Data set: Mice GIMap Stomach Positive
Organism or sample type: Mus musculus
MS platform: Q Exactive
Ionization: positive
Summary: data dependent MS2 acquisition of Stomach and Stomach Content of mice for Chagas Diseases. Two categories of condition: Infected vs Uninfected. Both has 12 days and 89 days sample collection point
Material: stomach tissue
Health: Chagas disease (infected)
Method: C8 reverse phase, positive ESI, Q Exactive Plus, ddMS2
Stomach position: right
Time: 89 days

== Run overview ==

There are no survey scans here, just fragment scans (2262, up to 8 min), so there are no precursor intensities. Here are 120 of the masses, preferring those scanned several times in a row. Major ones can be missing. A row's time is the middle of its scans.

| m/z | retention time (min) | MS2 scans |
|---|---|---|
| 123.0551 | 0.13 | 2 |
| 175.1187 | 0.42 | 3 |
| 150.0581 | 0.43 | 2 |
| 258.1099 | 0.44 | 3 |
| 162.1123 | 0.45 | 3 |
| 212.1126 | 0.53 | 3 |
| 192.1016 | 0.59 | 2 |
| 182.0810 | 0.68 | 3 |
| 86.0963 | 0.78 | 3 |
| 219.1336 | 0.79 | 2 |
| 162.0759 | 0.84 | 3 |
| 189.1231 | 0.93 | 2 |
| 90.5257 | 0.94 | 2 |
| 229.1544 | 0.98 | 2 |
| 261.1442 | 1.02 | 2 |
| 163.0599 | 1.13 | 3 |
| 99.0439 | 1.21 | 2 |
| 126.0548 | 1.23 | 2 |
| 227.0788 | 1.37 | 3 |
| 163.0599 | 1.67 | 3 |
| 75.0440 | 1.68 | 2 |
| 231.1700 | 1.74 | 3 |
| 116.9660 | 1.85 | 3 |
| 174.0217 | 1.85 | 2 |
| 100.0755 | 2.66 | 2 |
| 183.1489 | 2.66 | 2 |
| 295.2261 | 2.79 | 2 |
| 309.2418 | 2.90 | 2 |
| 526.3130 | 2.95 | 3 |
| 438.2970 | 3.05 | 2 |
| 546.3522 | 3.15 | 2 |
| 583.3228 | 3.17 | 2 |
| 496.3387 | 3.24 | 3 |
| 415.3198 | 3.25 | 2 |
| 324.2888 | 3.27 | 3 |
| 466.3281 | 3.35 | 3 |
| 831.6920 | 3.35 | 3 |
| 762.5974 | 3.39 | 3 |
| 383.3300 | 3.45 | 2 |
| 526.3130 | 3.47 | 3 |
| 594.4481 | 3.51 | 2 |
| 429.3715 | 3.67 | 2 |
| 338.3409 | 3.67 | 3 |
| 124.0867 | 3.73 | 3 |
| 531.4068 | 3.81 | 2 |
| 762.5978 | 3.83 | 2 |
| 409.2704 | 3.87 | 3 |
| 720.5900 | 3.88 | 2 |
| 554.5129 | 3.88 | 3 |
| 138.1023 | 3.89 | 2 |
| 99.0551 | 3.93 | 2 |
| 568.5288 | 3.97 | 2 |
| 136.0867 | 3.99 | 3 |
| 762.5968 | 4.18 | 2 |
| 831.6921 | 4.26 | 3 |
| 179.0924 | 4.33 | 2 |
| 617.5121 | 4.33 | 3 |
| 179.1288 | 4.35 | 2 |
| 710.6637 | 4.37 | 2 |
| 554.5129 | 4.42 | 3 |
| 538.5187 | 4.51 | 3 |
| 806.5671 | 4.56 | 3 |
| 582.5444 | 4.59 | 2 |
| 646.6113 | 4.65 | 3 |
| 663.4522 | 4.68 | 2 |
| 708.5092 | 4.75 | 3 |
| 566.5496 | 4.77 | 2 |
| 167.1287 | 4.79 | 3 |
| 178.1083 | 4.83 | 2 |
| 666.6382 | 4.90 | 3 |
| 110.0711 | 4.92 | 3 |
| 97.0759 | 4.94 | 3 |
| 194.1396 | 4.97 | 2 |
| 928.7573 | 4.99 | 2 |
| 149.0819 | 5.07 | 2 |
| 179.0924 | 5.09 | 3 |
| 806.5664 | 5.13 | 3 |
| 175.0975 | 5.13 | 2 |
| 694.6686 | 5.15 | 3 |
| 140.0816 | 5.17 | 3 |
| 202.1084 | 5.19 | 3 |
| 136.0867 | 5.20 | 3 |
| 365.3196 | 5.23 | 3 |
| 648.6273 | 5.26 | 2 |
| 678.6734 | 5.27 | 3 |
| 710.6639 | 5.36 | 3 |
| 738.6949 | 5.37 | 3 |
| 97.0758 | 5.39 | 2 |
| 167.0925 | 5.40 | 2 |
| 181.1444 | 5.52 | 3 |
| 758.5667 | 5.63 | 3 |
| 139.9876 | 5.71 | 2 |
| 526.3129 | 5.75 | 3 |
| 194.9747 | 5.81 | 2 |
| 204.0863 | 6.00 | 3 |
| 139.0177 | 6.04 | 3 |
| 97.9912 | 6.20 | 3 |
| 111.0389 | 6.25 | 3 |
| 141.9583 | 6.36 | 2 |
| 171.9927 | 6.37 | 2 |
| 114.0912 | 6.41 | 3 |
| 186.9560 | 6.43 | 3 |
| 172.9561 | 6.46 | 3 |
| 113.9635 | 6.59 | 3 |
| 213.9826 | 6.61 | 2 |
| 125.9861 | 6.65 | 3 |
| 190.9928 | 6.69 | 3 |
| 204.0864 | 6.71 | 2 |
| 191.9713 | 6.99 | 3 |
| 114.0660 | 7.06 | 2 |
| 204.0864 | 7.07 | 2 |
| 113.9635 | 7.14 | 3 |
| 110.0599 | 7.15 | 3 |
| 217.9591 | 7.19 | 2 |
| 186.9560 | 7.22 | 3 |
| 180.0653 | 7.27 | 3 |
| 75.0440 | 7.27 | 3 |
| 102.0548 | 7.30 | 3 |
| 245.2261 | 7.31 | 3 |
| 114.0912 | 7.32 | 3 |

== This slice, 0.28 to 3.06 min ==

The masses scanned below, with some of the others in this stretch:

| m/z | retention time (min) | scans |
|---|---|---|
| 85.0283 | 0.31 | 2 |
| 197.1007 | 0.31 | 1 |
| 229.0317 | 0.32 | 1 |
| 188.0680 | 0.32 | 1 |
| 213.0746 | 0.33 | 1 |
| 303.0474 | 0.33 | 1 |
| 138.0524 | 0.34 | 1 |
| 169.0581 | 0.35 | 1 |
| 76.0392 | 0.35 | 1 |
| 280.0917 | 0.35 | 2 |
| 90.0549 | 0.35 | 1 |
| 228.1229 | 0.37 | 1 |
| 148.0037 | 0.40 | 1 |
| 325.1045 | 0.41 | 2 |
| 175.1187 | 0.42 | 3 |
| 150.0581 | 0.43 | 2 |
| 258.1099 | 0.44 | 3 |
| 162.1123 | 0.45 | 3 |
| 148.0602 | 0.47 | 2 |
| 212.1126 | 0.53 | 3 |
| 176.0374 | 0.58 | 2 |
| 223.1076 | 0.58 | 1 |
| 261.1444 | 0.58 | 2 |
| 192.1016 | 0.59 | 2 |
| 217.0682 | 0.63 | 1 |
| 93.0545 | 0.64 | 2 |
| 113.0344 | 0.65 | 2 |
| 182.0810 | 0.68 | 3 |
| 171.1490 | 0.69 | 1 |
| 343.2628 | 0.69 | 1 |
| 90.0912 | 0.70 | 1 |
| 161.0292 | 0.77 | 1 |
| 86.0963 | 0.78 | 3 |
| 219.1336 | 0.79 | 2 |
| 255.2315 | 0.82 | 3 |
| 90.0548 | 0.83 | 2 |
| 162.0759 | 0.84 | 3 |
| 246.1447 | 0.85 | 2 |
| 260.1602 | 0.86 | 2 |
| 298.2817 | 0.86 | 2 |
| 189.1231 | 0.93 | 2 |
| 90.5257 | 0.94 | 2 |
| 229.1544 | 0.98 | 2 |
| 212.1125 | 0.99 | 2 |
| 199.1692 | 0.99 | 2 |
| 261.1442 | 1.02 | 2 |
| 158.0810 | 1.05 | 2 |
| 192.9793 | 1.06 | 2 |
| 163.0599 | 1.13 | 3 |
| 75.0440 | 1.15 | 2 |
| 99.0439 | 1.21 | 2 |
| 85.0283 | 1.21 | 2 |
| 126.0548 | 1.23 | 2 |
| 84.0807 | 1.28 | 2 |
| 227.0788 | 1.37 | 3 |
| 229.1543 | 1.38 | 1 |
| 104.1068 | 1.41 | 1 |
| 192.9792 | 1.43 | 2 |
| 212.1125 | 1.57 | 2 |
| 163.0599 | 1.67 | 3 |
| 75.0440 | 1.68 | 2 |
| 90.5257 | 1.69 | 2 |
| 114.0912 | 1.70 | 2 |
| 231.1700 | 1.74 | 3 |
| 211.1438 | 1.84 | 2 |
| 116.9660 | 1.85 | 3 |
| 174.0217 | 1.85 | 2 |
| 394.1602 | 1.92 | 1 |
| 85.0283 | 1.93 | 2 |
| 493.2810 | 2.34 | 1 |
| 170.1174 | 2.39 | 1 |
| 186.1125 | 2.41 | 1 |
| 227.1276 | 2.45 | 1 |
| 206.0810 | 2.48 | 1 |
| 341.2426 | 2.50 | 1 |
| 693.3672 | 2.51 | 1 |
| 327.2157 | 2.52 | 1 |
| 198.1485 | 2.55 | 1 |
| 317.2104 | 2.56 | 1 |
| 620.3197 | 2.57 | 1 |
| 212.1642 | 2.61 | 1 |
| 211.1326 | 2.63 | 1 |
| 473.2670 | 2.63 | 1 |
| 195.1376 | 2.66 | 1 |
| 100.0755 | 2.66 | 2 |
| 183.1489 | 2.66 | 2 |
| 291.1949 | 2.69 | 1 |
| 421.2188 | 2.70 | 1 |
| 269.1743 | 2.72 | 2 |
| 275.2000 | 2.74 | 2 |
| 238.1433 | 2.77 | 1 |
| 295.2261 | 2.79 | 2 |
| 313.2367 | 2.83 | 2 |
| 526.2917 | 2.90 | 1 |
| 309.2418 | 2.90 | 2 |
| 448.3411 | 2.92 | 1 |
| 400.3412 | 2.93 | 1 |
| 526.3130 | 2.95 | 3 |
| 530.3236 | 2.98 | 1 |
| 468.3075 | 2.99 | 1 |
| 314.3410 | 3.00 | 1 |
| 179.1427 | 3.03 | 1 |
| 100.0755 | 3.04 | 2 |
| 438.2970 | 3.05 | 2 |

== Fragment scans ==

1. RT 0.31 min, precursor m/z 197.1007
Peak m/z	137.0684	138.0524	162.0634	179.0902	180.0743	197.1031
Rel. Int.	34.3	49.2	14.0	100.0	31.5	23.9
Level 2: Arginine | C6H14N4O2 | [M+Na]+ | N=C(N)NCCCC(N)C(=O)O.
Fragment ions: 180.0743 = C6H11N3NaO2+ (NH3 lost); 179.0902 = C6H12N4NaO+ (H2O lost); 138.0524 = C5H9NNaO2+ (CH5N3 lost); 137.0684 = C5H10N2NaO+ (CH4N2O lost)

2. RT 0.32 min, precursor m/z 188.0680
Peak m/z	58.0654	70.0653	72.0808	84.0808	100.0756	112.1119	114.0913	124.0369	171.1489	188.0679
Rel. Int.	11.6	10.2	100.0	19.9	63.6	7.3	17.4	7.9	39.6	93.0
The ion is C9H11NNaO2+. Another ion of the same compound would help confirm this.

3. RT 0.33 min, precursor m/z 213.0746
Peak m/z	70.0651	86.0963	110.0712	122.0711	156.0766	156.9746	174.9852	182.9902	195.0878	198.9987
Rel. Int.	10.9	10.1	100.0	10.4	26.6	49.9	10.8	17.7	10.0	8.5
Appears at about the same time as scan 1, and together they fit one molecule, C6H14N4O2, as [M+Na]+ there and [M+K]+ here. Tentatively Arginine, NC(N)=NCCCC(N)C(=O)O or a related isomer (C6H14N4O2, [M+K]+). (p = 0.56).
Ranked candidates for C6H14N4O2 [M+K]+: Arginine, NC(N)=NCCCC(N)C(=O)O: 0.32; other: 0.68
Fragment ions: 156.0766 = C6H10N3O2+; 122.0711 = C6H8N3+; 110.0712 = C5H8N3+; 86.0963 = C5H12N+; 70.0651 = C4H8N+

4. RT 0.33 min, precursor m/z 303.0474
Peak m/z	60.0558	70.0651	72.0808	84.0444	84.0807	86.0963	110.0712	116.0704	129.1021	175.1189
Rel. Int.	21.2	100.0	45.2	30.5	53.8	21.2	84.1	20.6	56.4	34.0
Low-mass fragments fit 116.0704 C5H10NO2+, 110.0712 C5H8N3+, 86.0963 C5H12N+, 84.0807 C5H10N+, 84.0444 C4H6NO+, 72.0808 C4H10N+, 70.0651 C4H8N+. No formula scored well. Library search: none.

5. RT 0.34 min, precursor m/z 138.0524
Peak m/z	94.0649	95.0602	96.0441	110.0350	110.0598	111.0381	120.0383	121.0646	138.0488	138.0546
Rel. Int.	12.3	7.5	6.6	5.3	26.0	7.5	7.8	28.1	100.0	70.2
The ion is C5H9NNaO2+. Another ion of the same compound would help confirm this.

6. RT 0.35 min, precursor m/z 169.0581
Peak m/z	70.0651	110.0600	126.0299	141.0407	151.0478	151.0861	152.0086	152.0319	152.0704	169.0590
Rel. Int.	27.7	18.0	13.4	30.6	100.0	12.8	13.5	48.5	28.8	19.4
[M+Na]+ of C5H10N2O3; best candidate, uncertain: Glutamine, NC(=O)CCC(N)C(=O)O. (p = 0.52). Likely class: Carboxylic acids and derivatives.
Ranked candidates for C5H10N2O3 [M+Na]+: Glutamine, NC(=O)CCC(N)C(=O)O: 0.52; Isoglutamine, NC(=O)C(N)CCC(=O)O: 0.05; other: 0.43
Fragment ions: 169.0590 = C5H10N2NaO3+ (precursor); 152.0319 = C5H7NNaO3+ (NH3 lost); 151.0478 = C5H8N2NaO2+ (H2O lost); 70.0651 = C4H8N+ (CH2NNaO3 lost)

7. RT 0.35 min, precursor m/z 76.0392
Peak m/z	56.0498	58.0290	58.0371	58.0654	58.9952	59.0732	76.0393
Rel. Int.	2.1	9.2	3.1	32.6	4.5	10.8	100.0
Likely formula C2H5NO2 ([M+H]+, ion C2H6NO2+).

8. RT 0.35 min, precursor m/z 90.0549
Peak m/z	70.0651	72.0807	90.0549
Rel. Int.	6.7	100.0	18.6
Tentative composition C3H8NO2+. Some main peaks are unassigned, so the spectrum may be mixed.

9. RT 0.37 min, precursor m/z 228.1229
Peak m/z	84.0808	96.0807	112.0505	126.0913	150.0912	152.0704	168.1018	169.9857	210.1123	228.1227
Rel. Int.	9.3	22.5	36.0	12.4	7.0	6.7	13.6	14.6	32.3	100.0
The ion is C11H18NO4+. (p = 0.98).
Fragment ions: 228.1227 = C11H18NO4+ (precursor); 210.1123 = C11H16NO3+ (H2O lost); 168.1018 = C9H14NO2+ (C2H4O2 lost); 152.0704 = C8H10NO2+ (C3H8O2 lost); 150.0912 = C9H12NO+ (C2H6O3 lost); 126.0913 = C7H12NO+; 96.0807 = C6H10N+; 84.0808 = C5H10N+

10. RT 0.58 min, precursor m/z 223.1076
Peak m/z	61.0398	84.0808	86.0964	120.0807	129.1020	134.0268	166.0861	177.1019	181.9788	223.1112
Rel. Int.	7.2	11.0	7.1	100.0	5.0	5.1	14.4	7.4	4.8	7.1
[M+H]+ of C11H14N2O3; probably Glycyl-phenylalanine, NCC(=O)NC(Cc1ccccc1)C(=O)O or a near isomer. (p = 0.85). Likely class: Carboxylic acids and derivatives.
Fragment ions: 177.1019 = C10H13N2O+ (CH2O2 lost); 166.0861 = C9H12NO2+ (C2H3NO lost); 120.0807 = C8H10N+; 86.0964 = C5H12N+; 84.0808 = C5H10N+

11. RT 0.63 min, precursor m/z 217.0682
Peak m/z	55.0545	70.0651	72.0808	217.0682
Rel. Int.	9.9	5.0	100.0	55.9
Tentative composition C7H14NaO6+. Another ion of the same compound would help confirm this. Some main peaks are unassigned, so the spectrum may be mixed.

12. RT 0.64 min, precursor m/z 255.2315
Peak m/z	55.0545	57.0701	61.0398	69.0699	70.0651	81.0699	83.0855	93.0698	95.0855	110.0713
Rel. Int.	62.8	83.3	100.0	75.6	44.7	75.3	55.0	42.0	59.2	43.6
Low-mass fragments fit 95.0855 C7H11+, 83.0855 C6H11+, 81.0699 C6H9+, 69.0699 C5H9+, 57.0701 C4H9+, 55.0545 C4H7+. No formula scored well. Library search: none.

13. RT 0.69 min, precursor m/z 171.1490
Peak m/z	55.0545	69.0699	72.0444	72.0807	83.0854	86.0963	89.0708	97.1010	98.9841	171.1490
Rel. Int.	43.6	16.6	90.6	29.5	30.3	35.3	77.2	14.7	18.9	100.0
Likely formula C9H18N2O ([M+H]+, ion C9H19N2O+). (p = 0.88).
Ranked candidates for C9H18N2O [M+H]+: 3-Cyclohexyl-1,1-dimethylurea, CN(C)C(=O)NC1CCCCC1: 0.35; other: 0.65
Fragment ions: 171.1490 = C9H19N2O+ (precursor); 97.1010 = C7H13+ (C2H6N2O lost); 89.0708 = C3H9N2O+ (C6H10 lost); 86.0963 = C5H12N+ (C4H7NO lost); 83.0854 = C6H11+ (C3H8N2O lost); 72.0807 = C4H10N+ (C5H9NO lost); 72.0444 = C3H6NO+ (C6H13N lost); 69.0699 = C5H9+; 55.0545 = C4H7+

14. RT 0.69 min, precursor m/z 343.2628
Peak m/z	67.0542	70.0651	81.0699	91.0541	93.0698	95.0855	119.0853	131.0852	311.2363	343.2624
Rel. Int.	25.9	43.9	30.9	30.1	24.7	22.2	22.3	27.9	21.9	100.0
Precursor loses CH4O to 311.2363. Low-mass fragments fit 131.0852 C10H11+, 119.0853 C9H11+, 95.0855 C7H11+, 93.0698 C7H9+, 91.0541 C7H7+, 81.0699 C6H9+, 70.0651 C4H8N+, 67.0542 C5H7+. No formula scored well. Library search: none.

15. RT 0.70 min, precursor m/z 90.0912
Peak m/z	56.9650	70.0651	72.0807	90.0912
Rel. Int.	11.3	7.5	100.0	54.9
Tentatively Dimethylethanolamine, CN(C)CCO or a related isomer (C4H11NO, [M+H]+). (p = 0.51).
Ranked candidates for C4H11NO [M+H]+: Dimethylethanolamine, CN(C)CCO: 0.49; other: 0.51
Fragment ions: 90.0912 = C4H12NO+ (precursor); 72.0807 = C4H10N+ (H2O lost)

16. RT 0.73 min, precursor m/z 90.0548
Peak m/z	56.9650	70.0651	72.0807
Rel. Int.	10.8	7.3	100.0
The ion is C3H8NO2+. Possibly formed in the source. Some main peaks are unassigned, so the spectrum may be mixed.

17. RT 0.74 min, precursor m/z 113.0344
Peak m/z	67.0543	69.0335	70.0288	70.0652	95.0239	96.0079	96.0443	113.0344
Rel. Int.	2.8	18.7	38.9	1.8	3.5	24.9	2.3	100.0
Tentatively Uracil, O=c1cc[nH]c(=O)[nH]1 or a related isomer (C4H4N2O2, [M+H]+). (p = 0.58).
Ranked candidates for C4H4N2O2 [M+H]+: Uracil, O=c1cc[nH]c(=O)[nH]1: 0.40; other: 0.60
Fragment ions: 113.0344 = C4H5N2O2+ (precursor); 96.0079 = C4H2NO2+ (NH3 lost); 95.0239 = C4H3N2O+ (H2O lost); 70.0288 = C3H4NO+ (HNCO lost)

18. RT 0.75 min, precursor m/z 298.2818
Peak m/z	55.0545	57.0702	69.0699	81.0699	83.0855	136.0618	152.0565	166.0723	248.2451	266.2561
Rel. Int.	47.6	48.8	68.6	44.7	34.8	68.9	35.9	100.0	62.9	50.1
Precursor loses CH4O to 266.2561. Low-mass fragments fit 83.0855 C6H11+, 81.0699 C6H9+, 69.0699 C5H9+, 57.0702 C4H9+, 55.0545 C4H7+. No formula scored well. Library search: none.

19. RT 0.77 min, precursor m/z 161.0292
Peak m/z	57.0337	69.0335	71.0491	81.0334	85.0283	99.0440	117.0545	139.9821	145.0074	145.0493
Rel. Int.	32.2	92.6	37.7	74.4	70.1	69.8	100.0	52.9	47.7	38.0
No formula scored well. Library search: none.

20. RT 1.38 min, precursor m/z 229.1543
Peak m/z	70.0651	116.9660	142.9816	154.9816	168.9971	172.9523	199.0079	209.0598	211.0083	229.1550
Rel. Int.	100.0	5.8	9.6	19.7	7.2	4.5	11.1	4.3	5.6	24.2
Likely formula C11H20N2O3 ([M+H]+, ion C11H21N2O3+). (p = 0.93).
Fragment ions: 229.1550 = C11H21N2O3+ (precursor); 70.0651 = C4H8N+

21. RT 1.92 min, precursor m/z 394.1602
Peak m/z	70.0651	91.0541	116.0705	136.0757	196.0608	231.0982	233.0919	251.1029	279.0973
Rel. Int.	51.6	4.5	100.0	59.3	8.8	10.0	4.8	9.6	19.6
Tentatively Tyr-Asp-Pro, NC(Cc1ccc(O)cc1)C(=O)NC(CC(=O)O)C(=O)N1CCCC1C(=O)O or a related isomer (C18H23N3O7, [M+H]+). (p = 0.53).
Ranked candidates for C18H23N3O7 [M+H]+: Tyr-Asp-Pro, NC(Cc1ccc(O)cc1)C(=O)NC(CC(=O)O)C(=O)N1CCCC1C(=O)O: 0.40; other: 0.60
Fragment ions: 279.0973 = C13H15N2O5+; 251.1029 = C12H15N2O4+; 233.0919 = C12H13N2O3+; 231.0982 = C9H15N2O5+; 196.0608 = C9H10NO4+; 136.0757 = C8H10NO+; 116.0705 = C5H10NO2+; 91.0541 = C7H7+; 70.0651 = C4H8N+

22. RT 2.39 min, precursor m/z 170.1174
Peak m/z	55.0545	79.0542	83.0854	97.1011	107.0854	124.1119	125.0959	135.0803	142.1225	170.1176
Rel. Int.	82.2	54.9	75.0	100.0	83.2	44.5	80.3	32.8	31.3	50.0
Level 3: related to the [M+H-H2O]+ ion of Azelaic acid, O=C(O)CCCCCCCC(=O)O, with +HN -O (-0.9840 Da). 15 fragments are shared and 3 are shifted. That gives C9H16NO2+. The link is tentative.
Fragment ions: 170.1176 = C9H16NO2+ (precursor); 135.0803 = C9H11O+ (H2O + NH3 lost); 125.0959 = C8H13O+ (CH3NO lost); 124.1119 = C8H14N+ (CH2O2 lost); 107.0854 = C8H11+ (CH5NO2 lost); 97.1011 = C7H13+ (C2H3NO2 lost); 83.0854 = C6H11+ (C3H5NO2 lost); 79.0542 = C6H7+ (C3H9NO2 lost); 55.0545 = C4H7+

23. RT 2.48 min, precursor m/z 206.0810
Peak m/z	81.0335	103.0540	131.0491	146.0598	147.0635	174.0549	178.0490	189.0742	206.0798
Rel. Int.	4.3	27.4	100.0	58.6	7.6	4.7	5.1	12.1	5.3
The ion is C11H12NO3+. (p = 1.00).
Ranked candidates for C11H11NO3 [M+H]+: N-Cinnamoylglycine, O=C(O)CNC(=O)C=Cc1ccccc1: 0.10; other: 0.90
Fragment ions: 206.0798 = C11H12NO3+ (precursor); 178.0490 = C9H8NO3+ (C2H4 lost); 174.0549 = C10H8NO2+ (CH4O lost); 146.0598 = C9H8NO+ (C2H4O2 lost); 131.0491 = C9H7O+ (C2H5NO2 lost); 103.0540 = C8H7+; 81.0335 = C5H5O+

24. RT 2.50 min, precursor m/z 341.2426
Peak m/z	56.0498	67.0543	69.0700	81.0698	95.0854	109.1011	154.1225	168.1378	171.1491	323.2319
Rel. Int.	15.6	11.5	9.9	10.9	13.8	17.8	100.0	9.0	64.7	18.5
The ion is C18H33N2O4+. (p = 0.95).
Fragment ions: 323.2319 = C18H31N2O3+ (H2O lost); 171.1491 = C9H19N2O+; 168.1378 = C10H18NO+; 154.1225 = C9H16NO+; 109.1011 = C8H13+; 95.0854 = C7H11+; 81.0698 = C6H9+; 69.0700 = C5H9+; 67.0543 = C5H7+; 56.0498 = C3H6N+

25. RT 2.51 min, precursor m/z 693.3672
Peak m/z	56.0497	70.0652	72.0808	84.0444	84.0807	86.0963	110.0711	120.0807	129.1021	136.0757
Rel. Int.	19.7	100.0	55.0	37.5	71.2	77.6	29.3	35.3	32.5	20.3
Low-mass fragments fit 136.0757 C8H10NO+, 129.1021 C6H13N2O+, 120.0807 C8H10N+, 110.0711 C5H8N3+, 86.0963 C5H12N+, 84.0807 C5H10N+, 84.0444 C4H6NO+, 72.0808 C4H10N+, 70.0652 C4H8N+, 56.0497 C3H6N+. Tentative formulas, best first: C46H49N2O4+ 0.08. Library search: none.

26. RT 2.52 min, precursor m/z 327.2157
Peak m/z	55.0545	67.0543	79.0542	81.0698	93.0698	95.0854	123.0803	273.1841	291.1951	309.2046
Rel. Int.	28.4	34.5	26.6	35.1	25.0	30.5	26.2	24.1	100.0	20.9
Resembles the [M+H-2H2O]+ spectrum of FA 18:2;O3 (m/z 293.2111); the precursor differs by +H2O2. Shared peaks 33, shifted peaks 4. Ion formula C18H31O5+. Reads as two hydroxyls across a double bond. The link is tentative.
Fragment ions: 309.2046 = C18H29O4+ (H2O lost); 291.1951 = C18H27O3+ (2 H2O lost); 273.1841 = C18H25O2+ (3 H2O lost); 123.0803 = C8H11O+; 95.0854 = C7H11+; 93.0698 = C7H9+; 81.0698 = C6H9+; 79.0542 = C6H7+; 67.0543 = C5H7+; 55.0545 = C4H7+

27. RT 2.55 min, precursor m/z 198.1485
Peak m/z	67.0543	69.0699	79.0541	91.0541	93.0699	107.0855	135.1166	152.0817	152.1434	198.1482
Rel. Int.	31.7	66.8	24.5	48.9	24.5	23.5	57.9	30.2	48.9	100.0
The ion is C11H20NO2+. (p = 0.96).
Fragment ions: 198.1482 = C11H20NO2+ (precursor); 152.1434 = C10H18N+ (CH2O2 lost); 135.1166 = C10H15+ (CH5NO2 lost); 107.0855 = C8H11+ (C3H9NO2 lost); 93.0699 = C7H9+; 91.0541 = C7H7+; 79.0541 = C6H7+; 69.0699 = C5H9+; 67.0543 = C5H7+

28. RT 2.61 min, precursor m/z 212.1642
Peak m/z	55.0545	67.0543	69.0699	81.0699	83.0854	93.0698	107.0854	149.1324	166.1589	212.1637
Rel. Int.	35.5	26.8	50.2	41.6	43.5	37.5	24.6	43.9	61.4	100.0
The ion is C12H22NO2+. (p = 1.00).
Fragment ions: 212.1637 = C12H22NO2+ (precursor); 166.1589 = C11H20N+ (CH2O2 lost); 149.1324 = C11H17+ (CH5NO2 lost); 107.0854 = C8H11+; 93.0698 = C7H9+; 83.0854 = C6H11+; 81.0699 = C6H9+; 69.0699 = C5H9+; 67.0543 = C5H7+; 55.0545 = C4H7+

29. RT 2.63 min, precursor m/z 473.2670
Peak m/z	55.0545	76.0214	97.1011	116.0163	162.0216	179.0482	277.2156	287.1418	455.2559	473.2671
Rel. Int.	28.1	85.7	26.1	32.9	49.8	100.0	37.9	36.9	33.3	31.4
Tentative composition C23H41N2O6S+. Another ion of the same compound would help confirm this. (p = 0.64).
Fragment ions: 473.2671 = C23H41N2O6S+ (precursor); 455.2559 = C23H39N2O5S+ (H2O lost); 287.1418 = C13H23N2O3S+; 277.2156 = C18H29O2+; 162.0216 = C5H8NO3S+; 116.0163 = C4H6NOS+; 97.1011 = C7H13+; 76.0214 = C2H6NS+; 55.0545 = C4H7+

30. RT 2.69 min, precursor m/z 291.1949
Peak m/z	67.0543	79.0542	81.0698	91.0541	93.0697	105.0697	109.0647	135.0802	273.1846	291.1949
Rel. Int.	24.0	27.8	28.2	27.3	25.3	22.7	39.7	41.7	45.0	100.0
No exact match. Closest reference: FA 18:3;O2 ([M+H-H2O]+ 293.2111), shifted by -2.0157 (-H2). (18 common, 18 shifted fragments) That gives C18H27O3+. Treat the relationship as a lead only.
Fragment ions: 291.1949 = C18H27O3+ (precursor); 273.1846 = C18H25O2+ (H2O lost); 135.0802 = C9H11O+; 109.0647 = C7H9O+; 105.0697 = C8H9+; 93.0697 = C7H9+; 91.0541 = C7H7+; 81.0698 = C6H9+; 79.0542 = C6H7+; 67.0543 = C5H7+

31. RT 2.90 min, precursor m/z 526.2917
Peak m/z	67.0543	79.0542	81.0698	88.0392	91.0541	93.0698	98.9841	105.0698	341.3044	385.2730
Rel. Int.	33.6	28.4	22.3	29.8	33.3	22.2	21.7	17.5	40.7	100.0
The ion is C27H45NO7P+. (p = 0.91).
Fragment ions: 385.2730 = C25H37O3+; 341.3044 = C21H41O3+; 105.0698 = C8H9+; 98.9841 = H4O4P+; 93.0698 = C7H9+; 91.0541 = C7H7+; 88.0392 = C3H6NO2+; 81.0698 = C6H9+; 79.0542 = C6H7+; 67.0543 = C5H7+

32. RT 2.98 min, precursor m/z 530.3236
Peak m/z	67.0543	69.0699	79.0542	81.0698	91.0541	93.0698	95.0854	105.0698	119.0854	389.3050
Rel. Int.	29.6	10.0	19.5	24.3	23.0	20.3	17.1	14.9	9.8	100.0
Level 3: LPE 22:4 | C27H48NO7P | [M+H]+. The chain is known only by its carbons and double bonds.
Fragment ions: 389.3050 = C25H41O3+; 119.0854 = C9H11+; 105.0698 = C8H9+; 95.0854 = C7H11+; 93.0698 = C7H9+; 91.0541 = C7H7+; 81.0698 = C6H9+; 79.0542 = C6H7+; 69.0699 = C5H9+; 67.0543 = C5H7+

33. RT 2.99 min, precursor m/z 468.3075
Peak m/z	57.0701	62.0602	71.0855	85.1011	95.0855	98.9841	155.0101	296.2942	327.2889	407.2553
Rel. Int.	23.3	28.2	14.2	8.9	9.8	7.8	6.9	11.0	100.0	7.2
LPE 17:0, C22H46NO7P, [M+H]+; lysophosphatidylethanolamine by its class-specific fragments.
Fragment ions: 407.2553 = C20H40O6P+ (C2H7NO lost); 327.2889 = C20H39O3+; 296.2942 = C19H38NO+; 155.0101 = C3H8O5P+; 98.9841 = H4O4P+; 95.0855 = C7H11+; 85.1011 = C6H13+; 71.0855 = C5H11+; 62.0602 = C2H8NO+; 57.0701 = C4H9+

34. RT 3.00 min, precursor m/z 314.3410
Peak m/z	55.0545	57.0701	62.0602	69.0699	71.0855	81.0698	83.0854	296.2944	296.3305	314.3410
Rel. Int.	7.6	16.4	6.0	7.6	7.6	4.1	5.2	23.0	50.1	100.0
Likely formula C20H43NO ([M+H]+, ion C20H44NO+). (p = 0.99).
Fragment ions: 314.3410 = C20H44NO+ (precursor); 296.3305 = C20H42N+ (H2O lost); 83.0854 = C6H11+; 81.0698 = C6H9+; 71.0855 = C5H11+; 69.0699 = C5H9+; 62.0602 = C2H8NO+; 57.0701 = C4H9+; 55.0545 = C4H7+

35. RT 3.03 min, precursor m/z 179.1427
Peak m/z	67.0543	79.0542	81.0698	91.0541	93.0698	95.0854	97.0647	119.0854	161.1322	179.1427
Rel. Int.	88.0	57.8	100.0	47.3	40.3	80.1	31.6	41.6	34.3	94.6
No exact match. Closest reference: FA 18:2 ([M+H-H2O]+ 263.2369), shifted by -84.0939 (-C6H12). 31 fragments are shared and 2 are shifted. That gives C12H19O+.
Fragment ions: 179.1427 = C12H19O+ (precursor); 161.1322 = C12H17+ (H2O lost); 119.0854 = C9H11+ (C3H8O lost); 97.0647 = C6H9O+ (C6H10 lost); 95.0854 = C7H11+ (C5H8O lost); 93.0698 = C7H9+ (C5H10O lost); 91.0541 = C7H7+ (C5H12O lost); 81.0698 = C6H9+ (C6H10O lost); 79.0542 = C6H7+; 67.0543 = C5H7+

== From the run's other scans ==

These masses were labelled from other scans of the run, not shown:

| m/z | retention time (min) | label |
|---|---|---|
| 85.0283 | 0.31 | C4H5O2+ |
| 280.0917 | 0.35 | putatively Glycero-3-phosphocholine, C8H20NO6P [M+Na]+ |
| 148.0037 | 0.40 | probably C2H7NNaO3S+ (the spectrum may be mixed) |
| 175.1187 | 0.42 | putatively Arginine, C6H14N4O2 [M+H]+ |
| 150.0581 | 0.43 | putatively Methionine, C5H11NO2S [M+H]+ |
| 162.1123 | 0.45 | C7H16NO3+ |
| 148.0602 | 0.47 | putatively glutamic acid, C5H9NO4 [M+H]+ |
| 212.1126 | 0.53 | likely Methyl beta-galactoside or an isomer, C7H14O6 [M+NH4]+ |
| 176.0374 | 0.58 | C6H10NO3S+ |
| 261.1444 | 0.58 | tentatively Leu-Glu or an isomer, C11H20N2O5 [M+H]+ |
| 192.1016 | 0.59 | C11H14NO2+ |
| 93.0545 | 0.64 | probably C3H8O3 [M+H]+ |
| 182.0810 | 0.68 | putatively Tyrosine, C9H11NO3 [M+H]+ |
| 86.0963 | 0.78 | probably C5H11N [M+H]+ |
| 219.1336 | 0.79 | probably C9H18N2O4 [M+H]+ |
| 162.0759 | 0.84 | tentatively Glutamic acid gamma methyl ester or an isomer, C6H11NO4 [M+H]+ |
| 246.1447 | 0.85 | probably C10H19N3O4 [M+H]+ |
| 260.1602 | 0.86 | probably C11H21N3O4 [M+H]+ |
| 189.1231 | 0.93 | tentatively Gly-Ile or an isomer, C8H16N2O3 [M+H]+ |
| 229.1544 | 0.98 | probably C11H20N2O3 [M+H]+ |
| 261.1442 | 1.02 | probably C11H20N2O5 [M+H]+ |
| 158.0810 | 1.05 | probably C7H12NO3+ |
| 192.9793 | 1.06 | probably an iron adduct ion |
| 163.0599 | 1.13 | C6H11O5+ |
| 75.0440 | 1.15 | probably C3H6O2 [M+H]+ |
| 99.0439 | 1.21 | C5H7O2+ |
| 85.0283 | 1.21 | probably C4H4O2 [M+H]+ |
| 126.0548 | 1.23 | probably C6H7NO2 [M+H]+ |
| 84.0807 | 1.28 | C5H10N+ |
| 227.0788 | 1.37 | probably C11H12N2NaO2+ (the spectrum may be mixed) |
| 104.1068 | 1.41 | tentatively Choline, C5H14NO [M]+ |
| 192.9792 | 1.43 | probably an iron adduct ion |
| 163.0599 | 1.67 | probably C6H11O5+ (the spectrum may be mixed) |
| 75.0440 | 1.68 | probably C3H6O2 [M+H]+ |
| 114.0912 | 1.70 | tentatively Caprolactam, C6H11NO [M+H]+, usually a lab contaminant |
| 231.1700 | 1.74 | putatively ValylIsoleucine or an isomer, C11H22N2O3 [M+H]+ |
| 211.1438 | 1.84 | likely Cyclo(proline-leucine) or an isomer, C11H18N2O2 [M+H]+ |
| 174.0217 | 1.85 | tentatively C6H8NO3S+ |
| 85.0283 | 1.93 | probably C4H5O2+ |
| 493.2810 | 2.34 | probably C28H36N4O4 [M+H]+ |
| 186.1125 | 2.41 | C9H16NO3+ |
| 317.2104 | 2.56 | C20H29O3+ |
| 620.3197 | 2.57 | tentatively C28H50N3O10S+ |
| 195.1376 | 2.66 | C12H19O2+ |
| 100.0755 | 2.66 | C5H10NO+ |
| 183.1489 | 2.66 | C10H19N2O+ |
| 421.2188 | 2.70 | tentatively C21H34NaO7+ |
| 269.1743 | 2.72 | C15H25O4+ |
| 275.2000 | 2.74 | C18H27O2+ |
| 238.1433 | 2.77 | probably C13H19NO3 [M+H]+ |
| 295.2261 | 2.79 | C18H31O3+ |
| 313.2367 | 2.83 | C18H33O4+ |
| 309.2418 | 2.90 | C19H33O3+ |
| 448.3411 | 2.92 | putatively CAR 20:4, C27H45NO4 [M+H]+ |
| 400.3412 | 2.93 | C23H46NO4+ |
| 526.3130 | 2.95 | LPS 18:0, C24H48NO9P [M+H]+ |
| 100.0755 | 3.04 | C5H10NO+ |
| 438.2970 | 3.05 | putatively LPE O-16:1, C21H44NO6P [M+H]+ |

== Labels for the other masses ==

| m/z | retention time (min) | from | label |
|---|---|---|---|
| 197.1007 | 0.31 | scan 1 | putatively Arginine, C6H14N4O2 [M+Na]+ |
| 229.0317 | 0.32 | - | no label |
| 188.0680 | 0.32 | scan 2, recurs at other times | probably C9H11NNaO2+ (perhaps background, or a peak's tail) |
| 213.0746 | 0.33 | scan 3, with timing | probably [M+K]+ of the molecule that gives 197.1007 (putatively Arginine) |
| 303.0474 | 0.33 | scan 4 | no label |
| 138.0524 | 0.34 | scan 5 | probably C5H9NNaO2+ |
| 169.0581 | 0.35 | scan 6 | tentatively Glutamine, C5H10N2O3 [M+Na]+ |
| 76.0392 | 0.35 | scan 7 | probably C2H5NO2 [M+H]+ |
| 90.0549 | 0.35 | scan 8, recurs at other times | tentatively C3H8NO2+ (the spectrum may be mixed) (perhaps background, or a peak's tail) |
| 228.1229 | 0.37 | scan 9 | C11H18NO4+ |
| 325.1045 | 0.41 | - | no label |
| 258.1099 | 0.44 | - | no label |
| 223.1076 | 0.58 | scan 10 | likely Glycyl-phenylalanine or an isomer, C11H14N2O3 [M+H]+ |
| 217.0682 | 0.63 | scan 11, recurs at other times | tentatively C7H14NaO6+ (the spectrum may be mixed) (perhaps background, or a peak's tail) |
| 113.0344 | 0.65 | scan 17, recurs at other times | tentatively Uracil or an isomer, C4H4N2O2 [M+H]+ (perhaps background, or a peak's tail) |
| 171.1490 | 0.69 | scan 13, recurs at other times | probably C9H18N2O [M+H]+ (perhaps background, or a peak's tail) |
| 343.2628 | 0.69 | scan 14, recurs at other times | no label (perhaps background, or a peak's tail) |
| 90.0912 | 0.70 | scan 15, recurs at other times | tentatively Dimethylethanolamine or an isomer, C4H11NO [M+H]+ (perhaps background, or a peak's tail) |
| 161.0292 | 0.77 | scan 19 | no label |
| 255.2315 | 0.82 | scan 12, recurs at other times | no label (perhaps background, or a peak's tail) |
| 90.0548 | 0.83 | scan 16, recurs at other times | probably C3H8NO2+ (the spectrum may be mixed) (perhaps background, or a peak's tail) |
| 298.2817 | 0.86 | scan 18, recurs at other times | no label (perhaps background, or a peak's tail) |
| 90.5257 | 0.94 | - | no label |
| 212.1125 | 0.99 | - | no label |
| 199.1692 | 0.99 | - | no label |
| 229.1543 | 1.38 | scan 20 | probably C11H20N2O3 [M+H]+ |
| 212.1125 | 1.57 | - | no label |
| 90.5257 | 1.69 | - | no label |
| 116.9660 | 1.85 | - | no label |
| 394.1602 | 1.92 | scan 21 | tentatively Tyr-Asp-Pro or an isomer, C18H23N3O7 [M+H]+ |
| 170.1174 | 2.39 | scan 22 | C9H16NO2+ |
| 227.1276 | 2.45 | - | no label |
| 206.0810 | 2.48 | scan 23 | C11H12NO3+ |
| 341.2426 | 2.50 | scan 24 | C18H33N2O4+ |
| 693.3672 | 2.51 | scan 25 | no label |
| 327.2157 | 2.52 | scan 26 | C18H31O5+ |
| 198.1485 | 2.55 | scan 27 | C11H20NO2+ |
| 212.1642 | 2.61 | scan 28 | C12H22NO2+ |
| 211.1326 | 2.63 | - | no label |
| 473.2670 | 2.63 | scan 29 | tentatively C23H41N2O6S+ |
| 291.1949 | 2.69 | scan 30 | C18H27O3+ |
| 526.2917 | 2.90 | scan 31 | C27H45NO7P+ |
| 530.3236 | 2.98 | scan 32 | LPE 22:4, C27H48NO7P [M+H]+ |
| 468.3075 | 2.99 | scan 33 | LPE 17:0, C22H46NO7P [M+H]+ |
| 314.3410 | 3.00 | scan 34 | probably C20H43NO [M+H]+ |
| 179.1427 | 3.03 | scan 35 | C12H19O+ |

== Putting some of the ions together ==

- At 0.31 min, 2 masses probably come from one molecule, putatively Arginine (C6H14N4O2): 197.1007 [M+Na]+ and 213.0746 [M+K]+.